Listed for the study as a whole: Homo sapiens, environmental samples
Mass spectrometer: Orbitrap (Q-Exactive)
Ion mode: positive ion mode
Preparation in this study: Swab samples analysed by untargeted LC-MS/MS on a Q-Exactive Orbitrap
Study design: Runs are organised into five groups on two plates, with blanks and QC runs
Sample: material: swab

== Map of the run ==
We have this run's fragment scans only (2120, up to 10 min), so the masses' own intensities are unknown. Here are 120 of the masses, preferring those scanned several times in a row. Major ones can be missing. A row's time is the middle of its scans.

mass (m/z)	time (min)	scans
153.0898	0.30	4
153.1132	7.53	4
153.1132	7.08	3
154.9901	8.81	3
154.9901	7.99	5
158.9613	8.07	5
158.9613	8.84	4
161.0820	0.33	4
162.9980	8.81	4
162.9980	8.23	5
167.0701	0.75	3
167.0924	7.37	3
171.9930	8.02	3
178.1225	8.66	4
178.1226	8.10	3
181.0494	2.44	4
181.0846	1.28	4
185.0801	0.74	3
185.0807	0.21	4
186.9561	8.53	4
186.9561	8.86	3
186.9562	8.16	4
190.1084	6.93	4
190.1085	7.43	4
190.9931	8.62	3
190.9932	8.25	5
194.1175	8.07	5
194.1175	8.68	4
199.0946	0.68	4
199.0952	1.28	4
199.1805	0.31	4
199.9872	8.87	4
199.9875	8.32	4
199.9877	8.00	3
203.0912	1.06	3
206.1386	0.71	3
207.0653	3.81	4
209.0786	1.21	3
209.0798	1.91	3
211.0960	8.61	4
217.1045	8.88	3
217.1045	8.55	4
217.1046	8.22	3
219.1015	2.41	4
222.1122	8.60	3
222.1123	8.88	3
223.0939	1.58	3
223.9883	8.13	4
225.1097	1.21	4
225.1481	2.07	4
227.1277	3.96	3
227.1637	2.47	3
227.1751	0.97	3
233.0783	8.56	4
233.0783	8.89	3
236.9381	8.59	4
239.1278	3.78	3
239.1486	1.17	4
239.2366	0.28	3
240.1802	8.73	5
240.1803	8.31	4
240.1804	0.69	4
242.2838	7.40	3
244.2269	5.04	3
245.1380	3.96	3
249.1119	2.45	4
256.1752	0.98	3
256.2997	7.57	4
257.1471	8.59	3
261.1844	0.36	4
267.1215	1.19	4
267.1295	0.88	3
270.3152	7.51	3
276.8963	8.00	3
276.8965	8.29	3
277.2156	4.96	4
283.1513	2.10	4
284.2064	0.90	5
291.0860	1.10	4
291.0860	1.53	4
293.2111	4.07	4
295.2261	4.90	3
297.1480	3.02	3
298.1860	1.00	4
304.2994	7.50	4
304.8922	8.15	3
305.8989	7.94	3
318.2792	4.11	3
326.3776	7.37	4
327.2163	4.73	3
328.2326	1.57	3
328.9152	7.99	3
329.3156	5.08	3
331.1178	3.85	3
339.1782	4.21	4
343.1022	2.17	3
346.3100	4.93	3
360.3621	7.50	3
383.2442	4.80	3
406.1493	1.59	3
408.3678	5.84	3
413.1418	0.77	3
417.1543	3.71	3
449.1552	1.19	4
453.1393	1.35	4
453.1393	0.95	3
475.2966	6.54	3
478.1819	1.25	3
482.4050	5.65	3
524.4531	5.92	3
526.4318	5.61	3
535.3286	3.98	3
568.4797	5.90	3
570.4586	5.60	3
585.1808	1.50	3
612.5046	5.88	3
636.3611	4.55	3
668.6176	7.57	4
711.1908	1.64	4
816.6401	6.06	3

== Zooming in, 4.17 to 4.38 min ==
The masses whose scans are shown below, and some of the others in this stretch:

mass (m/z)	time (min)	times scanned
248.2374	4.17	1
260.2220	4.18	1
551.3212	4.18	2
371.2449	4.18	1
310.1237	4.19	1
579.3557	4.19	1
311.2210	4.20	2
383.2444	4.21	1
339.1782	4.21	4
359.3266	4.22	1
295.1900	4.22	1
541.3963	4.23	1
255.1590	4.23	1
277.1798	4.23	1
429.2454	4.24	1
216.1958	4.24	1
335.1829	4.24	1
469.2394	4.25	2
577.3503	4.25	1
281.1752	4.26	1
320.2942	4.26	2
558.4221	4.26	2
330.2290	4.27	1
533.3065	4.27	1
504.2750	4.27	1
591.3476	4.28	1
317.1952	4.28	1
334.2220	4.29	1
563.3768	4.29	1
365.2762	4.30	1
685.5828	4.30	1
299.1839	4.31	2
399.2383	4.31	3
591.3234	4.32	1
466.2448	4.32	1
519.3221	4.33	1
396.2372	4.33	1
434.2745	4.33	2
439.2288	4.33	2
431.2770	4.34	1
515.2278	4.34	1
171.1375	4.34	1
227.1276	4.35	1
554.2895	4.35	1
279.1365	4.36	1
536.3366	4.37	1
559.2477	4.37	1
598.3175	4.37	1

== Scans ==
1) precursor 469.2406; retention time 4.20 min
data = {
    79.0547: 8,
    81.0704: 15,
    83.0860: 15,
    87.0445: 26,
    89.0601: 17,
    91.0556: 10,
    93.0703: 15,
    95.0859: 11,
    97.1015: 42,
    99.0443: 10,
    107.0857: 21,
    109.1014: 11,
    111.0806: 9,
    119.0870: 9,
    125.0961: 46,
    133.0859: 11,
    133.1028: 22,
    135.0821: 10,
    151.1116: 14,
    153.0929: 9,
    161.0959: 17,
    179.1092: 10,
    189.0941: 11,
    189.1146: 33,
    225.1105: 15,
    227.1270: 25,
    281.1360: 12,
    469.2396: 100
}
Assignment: Ion C22H38NaO9+, likely [M+Na]+ of C22H38O9; structure open. This scan alone may not settle the call.
Annotated peaks: 79.0547: C6H7+ | 81.0704: C6H9+ | 83.0860: C6H11+ | 87.0445: C4H7O2+ | 89.0601: C4H9O2+ | 93.0703: C7H9+ | 95.0859: C7H11+ | 97.1015: C7H13+ | 99.0443: C5H7O2+ | 107.0857: C8H11+ | 109.1014: C8H13+ | 111.0806: C7H11O+ | 125.0961: C8H13O+ | 151.1116: C10H15O+ | 161.0959: C11H13O+ | 225.1105: C10H18NaO4+ | 227.1270: C12H19O4+ | 281.1360: C13H22NaO5+ | 469.2396: C22H38NaO9+ precursor

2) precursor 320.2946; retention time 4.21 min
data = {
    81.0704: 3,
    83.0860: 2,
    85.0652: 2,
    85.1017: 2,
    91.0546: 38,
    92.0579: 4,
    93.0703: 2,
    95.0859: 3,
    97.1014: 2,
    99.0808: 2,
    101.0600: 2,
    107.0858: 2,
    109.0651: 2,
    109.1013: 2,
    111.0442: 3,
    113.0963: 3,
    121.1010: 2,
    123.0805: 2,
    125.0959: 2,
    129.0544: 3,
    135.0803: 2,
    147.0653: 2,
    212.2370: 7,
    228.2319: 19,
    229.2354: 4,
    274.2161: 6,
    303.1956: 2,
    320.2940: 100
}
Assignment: Ion C21H38NO+, likely [M]+ of C21H38NO; structure open. Likely class: Benzene and substituted derivatives.
Annotated peaks: 81.0704: C6H9+ | 83.0860: C6H11+ | 85.0652: C5H9O+ | 85.1017: C6H13+ | 91.0546: C7H7+ | 93.0703: C7H9+ | 95.0859: C7H11+ | 97.1014: C7H13+ | 99.0808: C6H11O+ | 107.0858: C8H11+ | 109.0651: C7H9O+ | 109.1013: C8H13+ | 113.0963: C7H13O+ | 121.1010: C9H13+ | 123.0805: C8H11O+ | 125.0959: C8H13O+ | 135.0803: C9H11O+ | 212.2370: C14H30N+ | 228.2319: C14H30NO+ loss of C7H8 | 320.2940: C21H38NO+ precursor
Ranked candidates for C21H38NO [M]+: benzyl-(2-hydroxydodecyl)-dimethylazanium, CCCCCCCCCCC(O)C[N+](C)(C)Cc1ccccc1, p=0.41 | something else, p=0.59

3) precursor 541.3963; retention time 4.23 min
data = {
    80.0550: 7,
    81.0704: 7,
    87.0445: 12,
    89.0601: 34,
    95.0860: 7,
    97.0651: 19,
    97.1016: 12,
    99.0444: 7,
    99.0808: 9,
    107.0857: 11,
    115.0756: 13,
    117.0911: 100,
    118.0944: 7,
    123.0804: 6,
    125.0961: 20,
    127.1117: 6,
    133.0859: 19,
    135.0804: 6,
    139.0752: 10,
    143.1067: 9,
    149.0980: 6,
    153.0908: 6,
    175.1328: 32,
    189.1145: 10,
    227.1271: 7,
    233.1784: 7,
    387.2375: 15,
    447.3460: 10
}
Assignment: Tentatively PPG (9), CC(O)COC(C)COC(C)COC(C)COC(C)COC(C)COC(C)COC(C)COC(C)CO or a related isomer (C27H56O10, [M+H]+).
Annotated peaks: 81.0704: C6H9+ | 87.0445: C4H7O2+ | 89.0601: C4H9O2+ | 95.0860: C7H11+ | 97.0651: C6H9O+ | 97.1016: C7H13+ | 99.0444: C5H7O2+ | 99.0808: C6H11O+ | 107.0857: C8H11+ | 115.0756: C6H11O2+ | 117.0911: C6H13O2+ | 123.0804: C8H11O+ | 125.0961: C8H13O+ | 127.1117: C8H15O+ | 135.0804: C9H11O+ | 139.0752: C8H11O2+ | 143.1067: C8H15O2+ | 153.0908: C9H13O2+ | 175.1328: C9H19O3+ | 227.1271: C12H19O4+
Ranked candidates for C27H56O10 [M+H]+: PPG (9), CC(O)COC(C)COC(C)COC(C)COC(C)COC(C)COC(C)COC(C)COC(C)CO, p=0.33 | something else, p=0.67

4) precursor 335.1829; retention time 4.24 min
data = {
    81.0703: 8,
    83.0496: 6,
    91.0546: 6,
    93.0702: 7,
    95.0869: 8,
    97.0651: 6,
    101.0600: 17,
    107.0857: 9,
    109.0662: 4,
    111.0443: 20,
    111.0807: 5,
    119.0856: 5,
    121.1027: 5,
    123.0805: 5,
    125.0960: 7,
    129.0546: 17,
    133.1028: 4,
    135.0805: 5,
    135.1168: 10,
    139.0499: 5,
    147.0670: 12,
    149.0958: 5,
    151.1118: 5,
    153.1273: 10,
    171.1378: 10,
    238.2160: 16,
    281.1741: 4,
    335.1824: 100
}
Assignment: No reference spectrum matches. Formula: undetermined. Low-mass fragments fit 153.1273 C10H17O+, 151.1118 C10H15O+, 135.1168 C10H15+, 135.0805 C9H11O+, 129.0546 C6H9O3+, 125.0960 C8H13O+, 123.0805 C8H11O+, 119.0856 C9H11+, 111.0807 C7H11O+, 111.0443 C6H7O2+, 107.0857 C8H11+, 101.0600 C5H9O2+, 97.0651 C6H9O+, 93.0702 C7H9+, 91.0546 C7H7+, 83.0496 C5H7O+, 81.0703 C6H9+. Often a marker: 91.0546 (benzyl or tropylium); isomers are possible.

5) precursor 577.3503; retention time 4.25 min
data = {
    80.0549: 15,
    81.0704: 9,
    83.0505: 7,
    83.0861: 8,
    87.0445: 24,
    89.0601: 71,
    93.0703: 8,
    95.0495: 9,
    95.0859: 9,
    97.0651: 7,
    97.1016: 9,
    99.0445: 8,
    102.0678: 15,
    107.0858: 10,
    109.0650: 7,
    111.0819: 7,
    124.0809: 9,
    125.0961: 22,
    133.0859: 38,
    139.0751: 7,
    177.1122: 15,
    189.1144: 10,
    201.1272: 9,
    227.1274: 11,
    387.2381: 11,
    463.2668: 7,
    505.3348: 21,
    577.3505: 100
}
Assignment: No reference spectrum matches. Formula: undetermined. Low-mass fragments fit 125.0961 C8H13O+, 109.0650 C7H9O+, 107.0858 C8H11+, 99.0445 C5H7O2+, 97.1016 C7H13+, 97.0651 C6H9O+, 95.0859 C7H11+, 95.0495 C6H7O+, 93.0703 C7H9+, 89.0601 C4H9O2+, 87.0445 C4H7O2+, 83.0861 C6H11+, 81.0704 C6H9+. Often a marker: 89.0601 (polyethylene glycol unit); isomers are possible.

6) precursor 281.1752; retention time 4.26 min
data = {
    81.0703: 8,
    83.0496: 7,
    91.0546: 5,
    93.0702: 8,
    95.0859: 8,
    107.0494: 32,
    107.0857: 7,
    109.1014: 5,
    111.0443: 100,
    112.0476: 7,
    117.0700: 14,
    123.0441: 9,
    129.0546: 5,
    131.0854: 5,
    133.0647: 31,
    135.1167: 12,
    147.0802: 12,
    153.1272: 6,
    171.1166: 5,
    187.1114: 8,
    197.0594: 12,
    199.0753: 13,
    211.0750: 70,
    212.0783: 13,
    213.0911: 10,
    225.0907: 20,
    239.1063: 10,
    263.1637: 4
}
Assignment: Ion C16H25O4+, likely [M+H]+ of C16H24O4; structure open.
Annotated peaks: 81.0703: C6H9+ | 83.0496: C5H7O+ | 91.0546: C7H7+ | 93.0702: C7H9+ | 95.0859: C7H11+ | 107.0494: C7H7O+ | 107.0857: C8H11+ | 109.1014: C8H13+ | 111.0443: C6H7O2+ | 117.0700: C9H9+ | 123.0441: C7H7O2+ | 129.0546: C6H9O3+ | 131.0854: C10H11+ | 133.0647: C9H9O+ | 135.1167: C10H15+ | 147.0802: C10H11O+ | 153.1272: C10H17O+ | 171.1166: C13H15+ | 187.1114: C13H15O+ | 263.1637: C16H23O3+ loss of H2O
Ranked candidates for C16H24O4 [M+H]+: CC1CCCC=CC2CC(O)CC2C(O)C=CC(=O)O1, p=0.14 | 10-(4-hydroxyphenoxy)decanoic acid, O=C(O)CCCCCCCCCOc1ccc(O)cc1, p=0.04 | something else, p=0.82

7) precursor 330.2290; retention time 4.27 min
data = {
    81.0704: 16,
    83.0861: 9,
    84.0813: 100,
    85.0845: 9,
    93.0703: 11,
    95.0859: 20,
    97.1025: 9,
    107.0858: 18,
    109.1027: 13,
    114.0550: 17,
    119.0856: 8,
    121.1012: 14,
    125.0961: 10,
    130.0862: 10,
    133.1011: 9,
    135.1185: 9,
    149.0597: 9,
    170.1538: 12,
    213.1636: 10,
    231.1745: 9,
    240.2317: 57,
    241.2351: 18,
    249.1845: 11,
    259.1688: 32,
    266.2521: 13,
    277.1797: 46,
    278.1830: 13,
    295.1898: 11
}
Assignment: The ion is C17H32NO5+.
Annotated peaks: 81.0704: C6H9+ | 83.0861: C6H11+ | 93.0703: C7H9+ | 95.0859: C7H11+ | 107.0858: C8H11+ | 119.0856: C9H11+ | 121.1012: C9H13+ | 125.0961: C8H13O+ | 149.0597: C9H9O2+ | 170.1538: C10H20NO+ | 213.1636: C16H21+ | 231.1745: C16H23O+ | 240.2317: C15H30NO+ loss of C2H2O4 | 249.1845: C16H25O2+ | 259.1688: C17H23O2+ | 277.1797: C17H25O3+ loss of 2 H2O + NH3 | 295.1898: C17H27O4+ loss of H2O + NH3

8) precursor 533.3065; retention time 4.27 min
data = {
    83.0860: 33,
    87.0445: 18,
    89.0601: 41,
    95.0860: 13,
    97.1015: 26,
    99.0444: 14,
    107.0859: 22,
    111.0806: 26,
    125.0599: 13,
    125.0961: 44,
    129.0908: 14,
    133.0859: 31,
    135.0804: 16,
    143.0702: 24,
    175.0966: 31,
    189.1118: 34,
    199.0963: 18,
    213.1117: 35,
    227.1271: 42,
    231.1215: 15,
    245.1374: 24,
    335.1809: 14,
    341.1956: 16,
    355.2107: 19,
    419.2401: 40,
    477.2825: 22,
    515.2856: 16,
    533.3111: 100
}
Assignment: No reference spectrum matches. Candidate ion formulas, none certain: C25H45N2O10+ 0.42. Low-mass fragments fit 143.0702 C7H11O3+, 135.0804 C9H11O+, 125.0961 C8H13O+, 125.0599 C7H9O2+, 111.0806 C7H11O+, 107.0859 C8H11+, 99.0444 C5H7O2+, 97.1015 C7H13+, 95.0860 C7H11+, 89.0601 C4H9O2+, 87.0445 C4H7O2+, 83.0860 C6H11+. Often a marker: 89.0601 (polyethylene glycol unit); isomers are possible.

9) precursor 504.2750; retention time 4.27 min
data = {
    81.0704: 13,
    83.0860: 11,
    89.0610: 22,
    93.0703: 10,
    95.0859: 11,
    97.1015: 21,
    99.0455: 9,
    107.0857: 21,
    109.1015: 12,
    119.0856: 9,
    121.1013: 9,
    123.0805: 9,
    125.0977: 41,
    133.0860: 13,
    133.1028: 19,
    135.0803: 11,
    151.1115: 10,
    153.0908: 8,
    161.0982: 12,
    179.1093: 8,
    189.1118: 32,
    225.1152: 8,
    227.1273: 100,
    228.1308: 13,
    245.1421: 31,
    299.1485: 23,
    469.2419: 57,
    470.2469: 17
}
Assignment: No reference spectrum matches. Formula: undetermined. Low-mass fragments fit 135.0803 C9H11O+, 123.0805 C8H11O+, 121.1013 C9H13+, 119.0856 C9H11+, 109.1015 C8H13+, 107.0857 C8H11+, 97.1015 C7H13+, 95.0859 C7H11+, 93.0703 C7H9+, 83.0860 C6H11+, 81.0704 C6H9+.

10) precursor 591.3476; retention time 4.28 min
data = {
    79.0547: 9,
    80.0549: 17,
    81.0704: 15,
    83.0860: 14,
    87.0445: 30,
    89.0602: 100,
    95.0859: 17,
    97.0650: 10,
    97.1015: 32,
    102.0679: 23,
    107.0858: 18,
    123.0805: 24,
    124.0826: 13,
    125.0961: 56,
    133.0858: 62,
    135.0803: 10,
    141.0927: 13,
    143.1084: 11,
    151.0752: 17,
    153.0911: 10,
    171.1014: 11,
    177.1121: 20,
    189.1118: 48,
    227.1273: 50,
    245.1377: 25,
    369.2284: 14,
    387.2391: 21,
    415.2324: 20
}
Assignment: Tentative composition C28H51N2O11+. Another ion of the same compound would help confirm this.
Annotated peaks: 79.0547: C6H7+ | 81.0704: C6H9+ | 83.0860: C6H11+ | 87.0445: C4H7O2+ | 89.0602: C4H9O2+ | 95.0859: C7H11+ | 97.0650: C6H9O+ | 97.1015: C7H13+ | 107.0858: C8H11+ | 123.0805: C8H11O+ | 125.0961: C8H13O+ | 135.0803: C9H11O+ | 151.0752: C9H11O2+ | 153.0911: C9H13O2+ | 171.1014: C9H15O3+ | 177.1121: C8H17O4+ | 189.1118: C9H17O4+ | 227.1273: C12H19O4+ | 245.1377: C12H21O5+ | 369.2284: C20H33O6+ | 387.2391: C20H35O7+ | 415.2324: C21H35O8+

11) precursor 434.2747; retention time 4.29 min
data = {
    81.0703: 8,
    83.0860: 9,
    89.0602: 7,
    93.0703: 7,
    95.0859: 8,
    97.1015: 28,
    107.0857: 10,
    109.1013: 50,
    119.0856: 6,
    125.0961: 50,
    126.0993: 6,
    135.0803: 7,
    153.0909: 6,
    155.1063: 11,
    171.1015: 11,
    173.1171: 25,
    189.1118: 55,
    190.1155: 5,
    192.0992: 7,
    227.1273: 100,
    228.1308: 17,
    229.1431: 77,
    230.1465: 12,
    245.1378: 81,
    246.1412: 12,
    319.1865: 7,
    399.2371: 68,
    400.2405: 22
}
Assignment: Ion C21H40NO8+, likely [M+NH4]+ of C21H36O8; structure open.
Annotated peaks: 81.0703: C6H9+ | 83.0860: C6H11+ | 89.0602: C4H9O2+ | 93.0703: C7H9+ | 95.0859: C7H11+ | 97.1015: C7H13+ | 107.0857: C8H11+ | 109.1013: C8H13+ | 119.0856: C9H11+ | 125.0961: C8H13O+ | 135.0803: C9H11O+ | 153.0909: C9H13O2+ | 155.1063: C9H15O2+ | 171.1015: C9H15O3+ | 173.1171: C9H17O3+ | 189.1118: C9H17O4+ | 227.1273: C12H19O4+ | 229.1431: C12H21O4+ | 245.1378: C12H21O5+ | 399.2371: C21H35O7+ loss of H2O + NH3

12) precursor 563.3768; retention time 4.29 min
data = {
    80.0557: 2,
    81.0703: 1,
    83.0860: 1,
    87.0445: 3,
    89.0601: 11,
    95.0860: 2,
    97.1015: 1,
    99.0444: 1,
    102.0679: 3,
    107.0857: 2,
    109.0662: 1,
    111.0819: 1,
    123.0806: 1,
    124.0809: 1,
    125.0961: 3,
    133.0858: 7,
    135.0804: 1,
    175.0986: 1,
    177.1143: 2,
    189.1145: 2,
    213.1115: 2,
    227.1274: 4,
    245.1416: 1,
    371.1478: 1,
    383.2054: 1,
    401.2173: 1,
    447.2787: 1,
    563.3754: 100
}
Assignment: Appears at about the same time as scan 3, and the two masses fit one molecule, C27H56O10, as [M+H]+ there and [M+Na]+ here. The ion is then C27H56NaO10+.
Annotated peaks: 81.0703: C6H9+ | 83.0860: C6H11+ | 87.0445: C4H7O2+ | 89.0601: C4H9O2+ | 95.0860: C7H11+ | 97.1015: C7H13+ | 99.0444: C5H7O2+ | 107.0857: C8H11+ | 123.0806: C8H11O+ | 125.0961: C8H13O+ | 135.0804: C9H11O+ | 213.1115: C11H17O4+ | 227.1274: C12H19O4+ | 563.3754: C27H56NaO10+ precursor

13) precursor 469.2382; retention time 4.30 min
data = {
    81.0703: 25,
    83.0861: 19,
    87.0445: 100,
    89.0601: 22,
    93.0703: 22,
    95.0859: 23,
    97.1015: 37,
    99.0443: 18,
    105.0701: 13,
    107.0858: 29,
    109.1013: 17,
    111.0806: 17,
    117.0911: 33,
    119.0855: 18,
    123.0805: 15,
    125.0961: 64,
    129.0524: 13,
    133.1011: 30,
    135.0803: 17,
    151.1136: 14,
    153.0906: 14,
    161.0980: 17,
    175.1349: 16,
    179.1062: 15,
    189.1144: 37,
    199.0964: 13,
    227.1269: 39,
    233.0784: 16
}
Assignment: Tentative composition C22H38NaO9+.
Annotated peaks: 81.0703: C6H9+ | 83.0861: C6H11+ | 87.0445: C4H7O2+ | 89.0601: C4H9O2+ | 93.0703: C7H9+ | 95.0859: C7H11+ | 97.1015: C7H13+ | 99.0443: C5H7O2+ | 105.0701: C8H9+ | 107.0858: C8H11+ | 109.1013: C8H13+ | 111.0806: C7H11O+ | 117.0911: C6H13O2+ | 119.0855: C9H11+ | 123.0805: C8H11O+ | 125.0961: C8H13O+ | 129.0524: C4H10NaO3+ | 135.0803: C9H11O+ | 153.0906: C9H13O2+ | 179.1062: C11H15O2+ | 199.0964: C10H15O4+ | 233.0784: C11H14NaO4+

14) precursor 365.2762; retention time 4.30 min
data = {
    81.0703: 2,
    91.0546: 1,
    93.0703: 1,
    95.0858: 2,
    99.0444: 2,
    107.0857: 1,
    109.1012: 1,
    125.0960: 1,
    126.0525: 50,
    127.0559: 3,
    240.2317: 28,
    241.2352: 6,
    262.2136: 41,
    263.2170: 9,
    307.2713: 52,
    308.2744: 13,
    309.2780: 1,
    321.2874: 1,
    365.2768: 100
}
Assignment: Likely Lauramidopropyl betaine, CCCCCCCCCCCC(=O)NCCC[N+](C)(C)CC(=O)[O-] or a close isomer (C19H38N2O3, [M+Na]+).
Annotated peaks: 126.0525: C4H9NNaO2+ | 240.2317: C15H30NO+ | 262.2136: C15H29NNaO+ | 307.2713: C17H36N2NaO+ loss of C2H2O2 | 365.2768: C19H38N2NaO3+ precursor

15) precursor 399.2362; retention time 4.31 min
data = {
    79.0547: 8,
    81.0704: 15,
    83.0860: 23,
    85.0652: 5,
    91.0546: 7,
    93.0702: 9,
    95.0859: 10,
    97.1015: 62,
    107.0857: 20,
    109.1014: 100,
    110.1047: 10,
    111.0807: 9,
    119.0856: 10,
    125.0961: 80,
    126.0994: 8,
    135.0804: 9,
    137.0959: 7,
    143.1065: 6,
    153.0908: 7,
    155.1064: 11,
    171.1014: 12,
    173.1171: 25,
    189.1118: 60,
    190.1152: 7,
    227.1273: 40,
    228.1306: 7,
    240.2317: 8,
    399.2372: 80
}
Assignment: Comes out with scan 11, and together they fit one molecule, C21H36O8, as [M+NH4]+ there and [M+H-H2O]+ here. So this ion is probably C21H35O7+.
Annotated peaks: 79.0547: C6H7+ | 81.0704: C6H9+ | 83.0860: C6H11+ | 85.0652: C5H9O+ | 91.0546: C7H7+ | 93.0702: C7H9+ | 95.0859: C7H11+ | 97.1015: C7H13+ | 107.0857: C8H11+ | 109.1014: C8H13+ | 111.0807: C7H11O+ | 119.0856: C9H11+ | 125.0961: C8H13O+ | 135.0804: C9H11O+ | 137.0959: C9H13O+ | 143.1065: C8H15O2+ | 153.0908: C9H13O2+ | 155.1064: C9H15O2+ | 171.1014: C9H15O3+ | 173.1171: C9H17O3+ | 189.1118: C9H17O4+ | 227.1273: C12H19O4+ | 399.2372: C21H35O7+ precursor

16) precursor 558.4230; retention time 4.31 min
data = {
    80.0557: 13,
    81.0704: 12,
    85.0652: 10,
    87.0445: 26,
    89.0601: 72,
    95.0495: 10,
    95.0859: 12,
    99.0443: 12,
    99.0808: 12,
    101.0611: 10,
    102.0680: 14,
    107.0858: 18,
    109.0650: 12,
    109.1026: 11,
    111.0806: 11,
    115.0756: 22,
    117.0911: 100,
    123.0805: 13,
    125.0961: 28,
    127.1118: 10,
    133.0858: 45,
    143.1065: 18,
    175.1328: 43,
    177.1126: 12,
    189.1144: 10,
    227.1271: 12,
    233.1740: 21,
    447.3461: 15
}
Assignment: Elutes with scan 3, and the two masses fit one molecule, C27H56O10, as [M+H]+ there and [M+NH4]+ here. That would make the ion C27H60NO10+.
Annotated peaks: 81.0704: C6H9+ | 85.0652: C5H9O+ | 87.0445: C4H7O2+ | 89.0601: C4H9O2+ | 95.0495: C6H7O+ | 95.0859: C7H11+ | 99.0443: C5H7O2+ | 99.0808: C6H11O+ | 107.0858: C8H11+ | 109.0650: C7H9O+ | 111.0806: C7H11O+ | 115.0756: C6H11O2+ | 117.0911: C6H13O2+ | 123.0805: C8H11O+ | 125.0961: C8H13O+ | 127.1118: C8H15O+ | 143.1065: C8H15O2+ | 175.1328: C9H19O3+ | 177.1126: C8H17O4+ | 227.1271: C12H19O4+ | 233.1740: C12H25O4+
Ranked candidates for C27H56O10 [M+NH4]+: PPG (9), CC(O)COC(C)COC(C)COC(C)COC(C)COC(C)COC(C)COC(C)COC(C)CO, p=0.14 | something else, p=0.86

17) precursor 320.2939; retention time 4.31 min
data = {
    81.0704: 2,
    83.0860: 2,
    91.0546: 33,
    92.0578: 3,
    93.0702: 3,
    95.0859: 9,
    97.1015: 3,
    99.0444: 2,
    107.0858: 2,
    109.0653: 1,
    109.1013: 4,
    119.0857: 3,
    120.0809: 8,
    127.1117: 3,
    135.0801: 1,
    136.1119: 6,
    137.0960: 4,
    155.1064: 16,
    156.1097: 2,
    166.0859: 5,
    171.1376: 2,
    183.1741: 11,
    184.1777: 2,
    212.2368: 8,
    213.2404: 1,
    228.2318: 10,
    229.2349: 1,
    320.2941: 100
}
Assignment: The ion is C21H38NO+.
Annotated peaks: 81.0704: C6H9+ | 83.0860: C6H11+ | 91.0546: C7H7+ | 93.0702: C7H9+ | 95.0859: C7H11+ | 97.1015: C7H13+ | 107.0858: C8H11+ | 109.1013: C8H13+ | 119.0857: C9H11+ | 120.0809: C8H10N+ | 127.1117: C8H15O+ | 135.0801: C9H11O+ | 136.1119: C9H14N+ | 137.0960: C9H13O+ | 183.1741: C12H23O+ | 212.2368: C14H30N+ | 228.2318: C14H30NO+ loss of C7H8 | 320.2941: C21H38NO+ precursor
Ranked candidates for C21H38NO [M]+: benzyl-(2-hydroxydodecyl)-dimethylazanium, CCCCCCCCCCC(O)C[N+](C)(C)Cc1ccccc1, p=0.18 | something else, p=0.82

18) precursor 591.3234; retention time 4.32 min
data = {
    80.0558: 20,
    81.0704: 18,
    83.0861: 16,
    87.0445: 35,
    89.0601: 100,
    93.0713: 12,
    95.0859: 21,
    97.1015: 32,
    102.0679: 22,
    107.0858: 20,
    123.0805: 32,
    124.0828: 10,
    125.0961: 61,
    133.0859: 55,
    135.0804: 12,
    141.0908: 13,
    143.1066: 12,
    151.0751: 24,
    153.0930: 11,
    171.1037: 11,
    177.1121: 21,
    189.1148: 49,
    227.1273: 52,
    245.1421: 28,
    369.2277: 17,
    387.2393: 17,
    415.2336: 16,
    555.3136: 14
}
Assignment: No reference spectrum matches. Formula: undetermined. Low-mass fragments fit 143.1066 C8H15O2+, 135.0804 C9H11O+, 125.0961 C8H13O+, 123.0805 C8H11O+, 107.0858 C8H11+, 97.1015 C7H13+, 95.0859 C7H11+, 89.0601 C4H9O2+, 87.0445 C4H7O2+, 83.0861 C6H11+, 81.0704 C6H9+. Often a marker: 89.0601 (polyethylene glycol unit); isomers are possible.

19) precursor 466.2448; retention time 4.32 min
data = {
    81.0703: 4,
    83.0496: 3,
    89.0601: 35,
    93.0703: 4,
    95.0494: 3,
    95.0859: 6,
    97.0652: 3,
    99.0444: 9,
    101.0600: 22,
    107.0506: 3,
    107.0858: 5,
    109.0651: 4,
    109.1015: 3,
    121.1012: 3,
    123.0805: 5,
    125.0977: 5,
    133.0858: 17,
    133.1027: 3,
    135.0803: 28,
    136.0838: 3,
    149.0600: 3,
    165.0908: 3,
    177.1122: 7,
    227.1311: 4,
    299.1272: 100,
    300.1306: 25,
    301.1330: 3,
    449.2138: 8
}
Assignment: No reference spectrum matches. Formula: undetermined. Low-mass fragments fit 135.0803 C9H11O+, 101.0600 C5H9O2+, 99.0444 C5H7O2+, 95.0859 C7H11+, 89.0601 C4H9O2+. Often a marker: 89.0601 (polyethylene glycol unit); isomers are possible.

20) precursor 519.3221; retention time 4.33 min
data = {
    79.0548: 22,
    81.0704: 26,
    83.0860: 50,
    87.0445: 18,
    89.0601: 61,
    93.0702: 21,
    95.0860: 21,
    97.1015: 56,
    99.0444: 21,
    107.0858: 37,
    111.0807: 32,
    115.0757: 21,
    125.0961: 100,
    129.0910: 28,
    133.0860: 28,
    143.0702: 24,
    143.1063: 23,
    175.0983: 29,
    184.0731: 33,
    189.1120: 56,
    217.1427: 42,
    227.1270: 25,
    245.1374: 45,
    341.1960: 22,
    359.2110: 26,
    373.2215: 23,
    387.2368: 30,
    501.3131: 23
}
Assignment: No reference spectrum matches. Formula: undetermined. Neutral losses: H2O to 501.3131. Low-mass fragments fit 143.0702 C7H11O3+, 129.0910 C7H13O2+, 125.0961 C8H13O+, 115.0757 C6H11O2+, 111.0807 C7H11O+, 107.0858 C8H11+, 99.0444 C5H7O2+, 97.1015 C7H13+, 95.0860 C7H11+, 93.0702 C7H9+, 89.0601 C4H9O2+, 87.0445 C4H7O2+, 83.0860 C6H11+, 81.0704 C6H9+, 79.0548 C6H7+. Often a marker: 89.0601 (polyethylene glycol unit); isomers are possible.

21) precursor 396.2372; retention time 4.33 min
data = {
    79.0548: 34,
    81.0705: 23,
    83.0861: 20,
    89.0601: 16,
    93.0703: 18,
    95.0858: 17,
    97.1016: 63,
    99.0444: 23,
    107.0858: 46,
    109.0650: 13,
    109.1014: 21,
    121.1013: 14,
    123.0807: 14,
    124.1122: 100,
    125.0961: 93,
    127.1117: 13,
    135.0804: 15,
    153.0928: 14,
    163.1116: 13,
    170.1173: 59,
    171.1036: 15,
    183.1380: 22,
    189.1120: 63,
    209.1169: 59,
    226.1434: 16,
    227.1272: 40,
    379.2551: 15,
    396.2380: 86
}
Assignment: Tentative composition C21H34NO6+.
Annotated peaks: 79.0548: C6H7+ | 81.0705: C6H9+ | 83.0861: C6H11+ | 93.0703: C7H9+ | 95.0858: C7H11+ | 97.1016: C7H13+ | 99.0444: C5H7O2+ | 107.0858: C8H11+ | 109.0650: C7H9O+ | 109.1014: C8H13+ | 121.1013: C9H13+ | 123.0807: C8H11O+ | 124.1122: C8H14N+ | 125.0961: C8H13O+ | 127.1117: C8H15O+ | 135.0804: C9H11O+ | 163.1116: C11H15O+ | 170.1173: C9H16NO2+ | 171.1036: C12H13N+• | 183.1380: C11H19O2+ | 189.1120: C9H17O4+ | 209.1169: C12H17O3+ | 226.1434: C12H20NO3+ | 227.1272: C12H19O4+ | 396.2380: C21H34NO6+ precursor

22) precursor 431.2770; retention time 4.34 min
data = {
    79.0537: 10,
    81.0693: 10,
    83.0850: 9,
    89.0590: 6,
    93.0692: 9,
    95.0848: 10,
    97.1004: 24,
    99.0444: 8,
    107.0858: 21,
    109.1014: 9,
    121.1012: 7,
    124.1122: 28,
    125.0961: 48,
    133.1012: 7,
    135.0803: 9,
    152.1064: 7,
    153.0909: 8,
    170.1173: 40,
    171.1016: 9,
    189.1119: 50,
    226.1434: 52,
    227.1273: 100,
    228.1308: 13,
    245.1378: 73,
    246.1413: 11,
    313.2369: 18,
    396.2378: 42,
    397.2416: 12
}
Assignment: Ion C21H39N2O7+, likely [M+NH4]+ of C21H35NO7; structure open.
Annotated peaks: 79.0537: C6H7+ | 81.0693: C6H9+ | 83.0850: C6H11+ | 89.0590: C4H9O2+ | 93.0692: C7H9+ | 95.0848: C7H11+ | 97.1004: C7H13+ | 99.0444: C5H7O2+ | 107.0858: C8H11+ | 109.1014: C8H13+ | 121.1012: C9H13+ | 124.1122: C8H14N+ | 125.0961: C8H13O+ | 135.0803: C9H11O+ | 152.1064: C9H14NO+ | 153.0909: C9H13O2+ | 170.1173: C9H16NO2+ | 171.1016: C9H15O3+ | 189.1119: C9H17O4+ | 226.1434: C12H20NO3+ | 227.1273: C12H19O4+ | 245.1378: C12H21O5+ | 313.2369: C18H33O4+ | 396.2378: C21H34NO6+ loss of H2O + NH3

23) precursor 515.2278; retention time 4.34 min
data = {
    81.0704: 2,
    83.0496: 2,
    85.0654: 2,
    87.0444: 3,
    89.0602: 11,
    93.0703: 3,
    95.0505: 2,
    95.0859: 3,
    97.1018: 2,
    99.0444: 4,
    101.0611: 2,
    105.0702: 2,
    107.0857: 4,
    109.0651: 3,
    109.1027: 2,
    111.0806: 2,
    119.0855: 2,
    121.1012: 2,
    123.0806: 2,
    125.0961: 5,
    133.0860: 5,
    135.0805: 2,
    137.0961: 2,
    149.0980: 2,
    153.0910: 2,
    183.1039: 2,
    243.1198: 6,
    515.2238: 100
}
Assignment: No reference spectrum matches. Formula: undetermined. Low-mass fragments fit 137.0961 C9H13O+, 135.0805 C9H11O+, 125.0961 C8H13O+, 123.0806 C8H11O+, 121.1012 C9H13+, 119.0855 C9H11+, 111.0806 C7H11O+, 109.0651 C7H9O+, 107.0857 C8H11+, 105.0702 C8H9+, 99.0444 C5H7O2+, 97.1018 C7H13+, 95.0859 C7H11+, 93.0703 C7H9+, 89.0602 C4H9O2+, 87.0444 C4H7O2+, 85.0654 C5H9O+, 83.0496 C5H7O+, 81.0704 C6H9+. Often a marker: 89.0602 (polyethylene glycol unit); isomers are possible.

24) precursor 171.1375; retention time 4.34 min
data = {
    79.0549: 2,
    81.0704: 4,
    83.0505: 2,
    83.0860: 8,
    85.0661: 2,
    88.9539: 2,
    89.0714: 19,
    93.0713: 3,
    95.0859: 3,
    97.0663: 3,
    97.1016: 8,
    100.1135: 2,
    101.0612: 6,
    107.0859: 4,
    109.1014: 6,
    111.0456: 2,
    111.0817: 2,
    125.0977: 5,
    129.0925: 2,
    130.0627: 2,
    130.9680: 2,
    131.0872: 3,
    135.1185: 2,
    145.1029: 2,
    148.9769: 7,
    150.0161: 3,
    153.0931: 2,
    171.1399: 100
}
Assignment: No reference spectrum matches. Formula: undetermined. Low-mass fragments fit 109.1014 C8H13+, 97.1016 C7H13+, 95.0859 C7H11+, 83.0860 C6H11+, 81.0704 C6H9+.

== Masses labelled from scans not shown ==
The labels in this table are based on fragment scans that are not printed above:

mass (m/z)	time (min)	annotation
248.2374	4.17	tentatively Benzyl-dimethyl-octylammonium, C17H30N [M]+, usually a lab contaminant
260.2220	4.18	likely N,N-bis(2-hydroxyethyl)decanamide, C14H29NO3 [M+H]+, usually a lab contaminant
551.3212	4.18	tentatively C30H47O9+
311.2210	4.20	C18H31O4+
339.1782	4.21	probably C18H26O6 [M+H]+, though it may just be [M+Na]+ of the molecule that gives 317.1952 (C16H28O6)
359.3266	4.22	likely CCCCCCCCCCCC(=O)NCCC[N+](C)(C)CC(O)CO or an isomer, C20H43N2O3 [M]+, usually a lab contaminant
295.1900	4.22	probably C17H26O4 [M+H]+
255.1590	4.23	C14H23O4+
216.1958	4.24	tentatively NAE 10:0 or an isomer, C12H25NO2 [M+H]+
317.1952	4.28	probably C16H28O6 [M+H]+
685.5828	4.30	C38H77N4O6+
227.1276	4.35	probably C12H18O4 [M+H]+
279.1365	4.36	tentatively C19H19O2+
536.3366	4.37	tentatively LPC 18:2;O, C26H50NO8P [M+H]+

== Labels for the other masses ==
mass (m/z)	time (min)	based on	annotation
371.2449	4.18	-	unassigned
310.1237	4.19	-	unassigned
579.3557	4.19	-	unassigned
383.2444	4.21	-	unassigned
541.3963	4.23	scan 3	tentatively PPG (9) or an isomer, C27H56O10 [M+H]+, usually a lab contaminant
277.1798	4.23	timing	probably [M+H-H2O]+ of the molecule that gives 295.1900 (C17H26O4)
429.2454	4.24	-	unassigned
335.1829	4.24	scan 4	unassigned
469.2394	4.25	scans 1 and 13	probably C22H38O9 [M+Na]+
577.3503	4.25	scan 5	unassigned
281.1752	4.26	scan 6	probably C16H24O4 [M+H]+
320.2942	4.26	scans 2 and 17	probably C21H38NO [M]+
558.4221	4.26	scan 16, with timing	probably [M+NH4]+ of the molecule that gives 541.3963 (tentatively PPG (9) or an isomer), usually a lab contaminant
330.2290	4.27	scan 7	C17H32NO5+
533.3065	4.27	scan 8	unassigned
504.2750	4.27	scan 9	unassigned
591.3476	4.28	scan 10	tentatively C28H51N2O11+
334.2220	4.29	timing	probably [M+NH4]+ of the molecule that gives 317.1952 (C16H28O6)
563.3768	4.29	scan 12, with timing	probably [M+Na]+ of the molecule that gives 541.3963 (tentatively PPG (9) or an isomer), usually a lab contaminant
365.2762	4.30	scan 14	likely Lauramidopropyl betaine or an isomer, C19H38N2O3 [M+Na]+, usually a lab contaminant
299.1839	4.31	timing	probably [M+H-H2O]+ of the molecule that gives 317.1952 (C16H28O6)
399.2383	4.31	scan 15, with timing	probably [M+H-H2O]+ of the molecule that gives 434.2745 (C21H36O8)
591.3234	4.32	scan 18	unassigned
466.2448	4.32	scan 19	unassigned
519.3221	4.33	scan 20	unassigned
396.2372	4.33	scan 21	tentatively C21H34NO6+
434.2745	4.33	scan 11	probably C21H36O8 [M+NH4]+
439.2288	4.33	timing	probably [M+Na]+ of the molecule that gives 434.2745 (C21H36O8)
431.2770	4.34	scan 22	probably C21H35NO7 [M+NH4]+
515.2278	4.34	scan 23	unassigned
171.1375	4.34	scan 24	unassigned
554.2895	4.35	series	likely a PEG-type polymer or detergent, one of a series with steps of C2H4O
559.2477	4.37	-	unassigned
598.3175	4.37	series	likely a PEG-type polymer or detergent, one of a series with steps of C2H4O

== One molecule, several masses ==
- At 4.22 min, 2 masses probably come from one molecule, C17H26O4: 295.1900 [M+H]+ and 277.1798 [M+H-H2O]+.
- At 4.23 min, 3 masses probably come from one molecule, tentatively PPG (9) or an isomer (C27H56O10), usually a lab contaminant: 541.3963 [M+H]+, 563.3768 [M+Na]+ and 558.4221 [M+NH4]+.
- At 4.28 min, 3 masses probably come from one molecule, C16H28O6: 317.1952 [M+H]+, 334.2220 [M+NH4]+ and 299.1839 [M+H-H2O]+.
- At 4.33 min, 3 masses probably come from one molecule, C21H36O8: 434.2745 [M+NH4]+, 439.2288 [M+Na]+ and 399.2383 [M+H-H2O]+.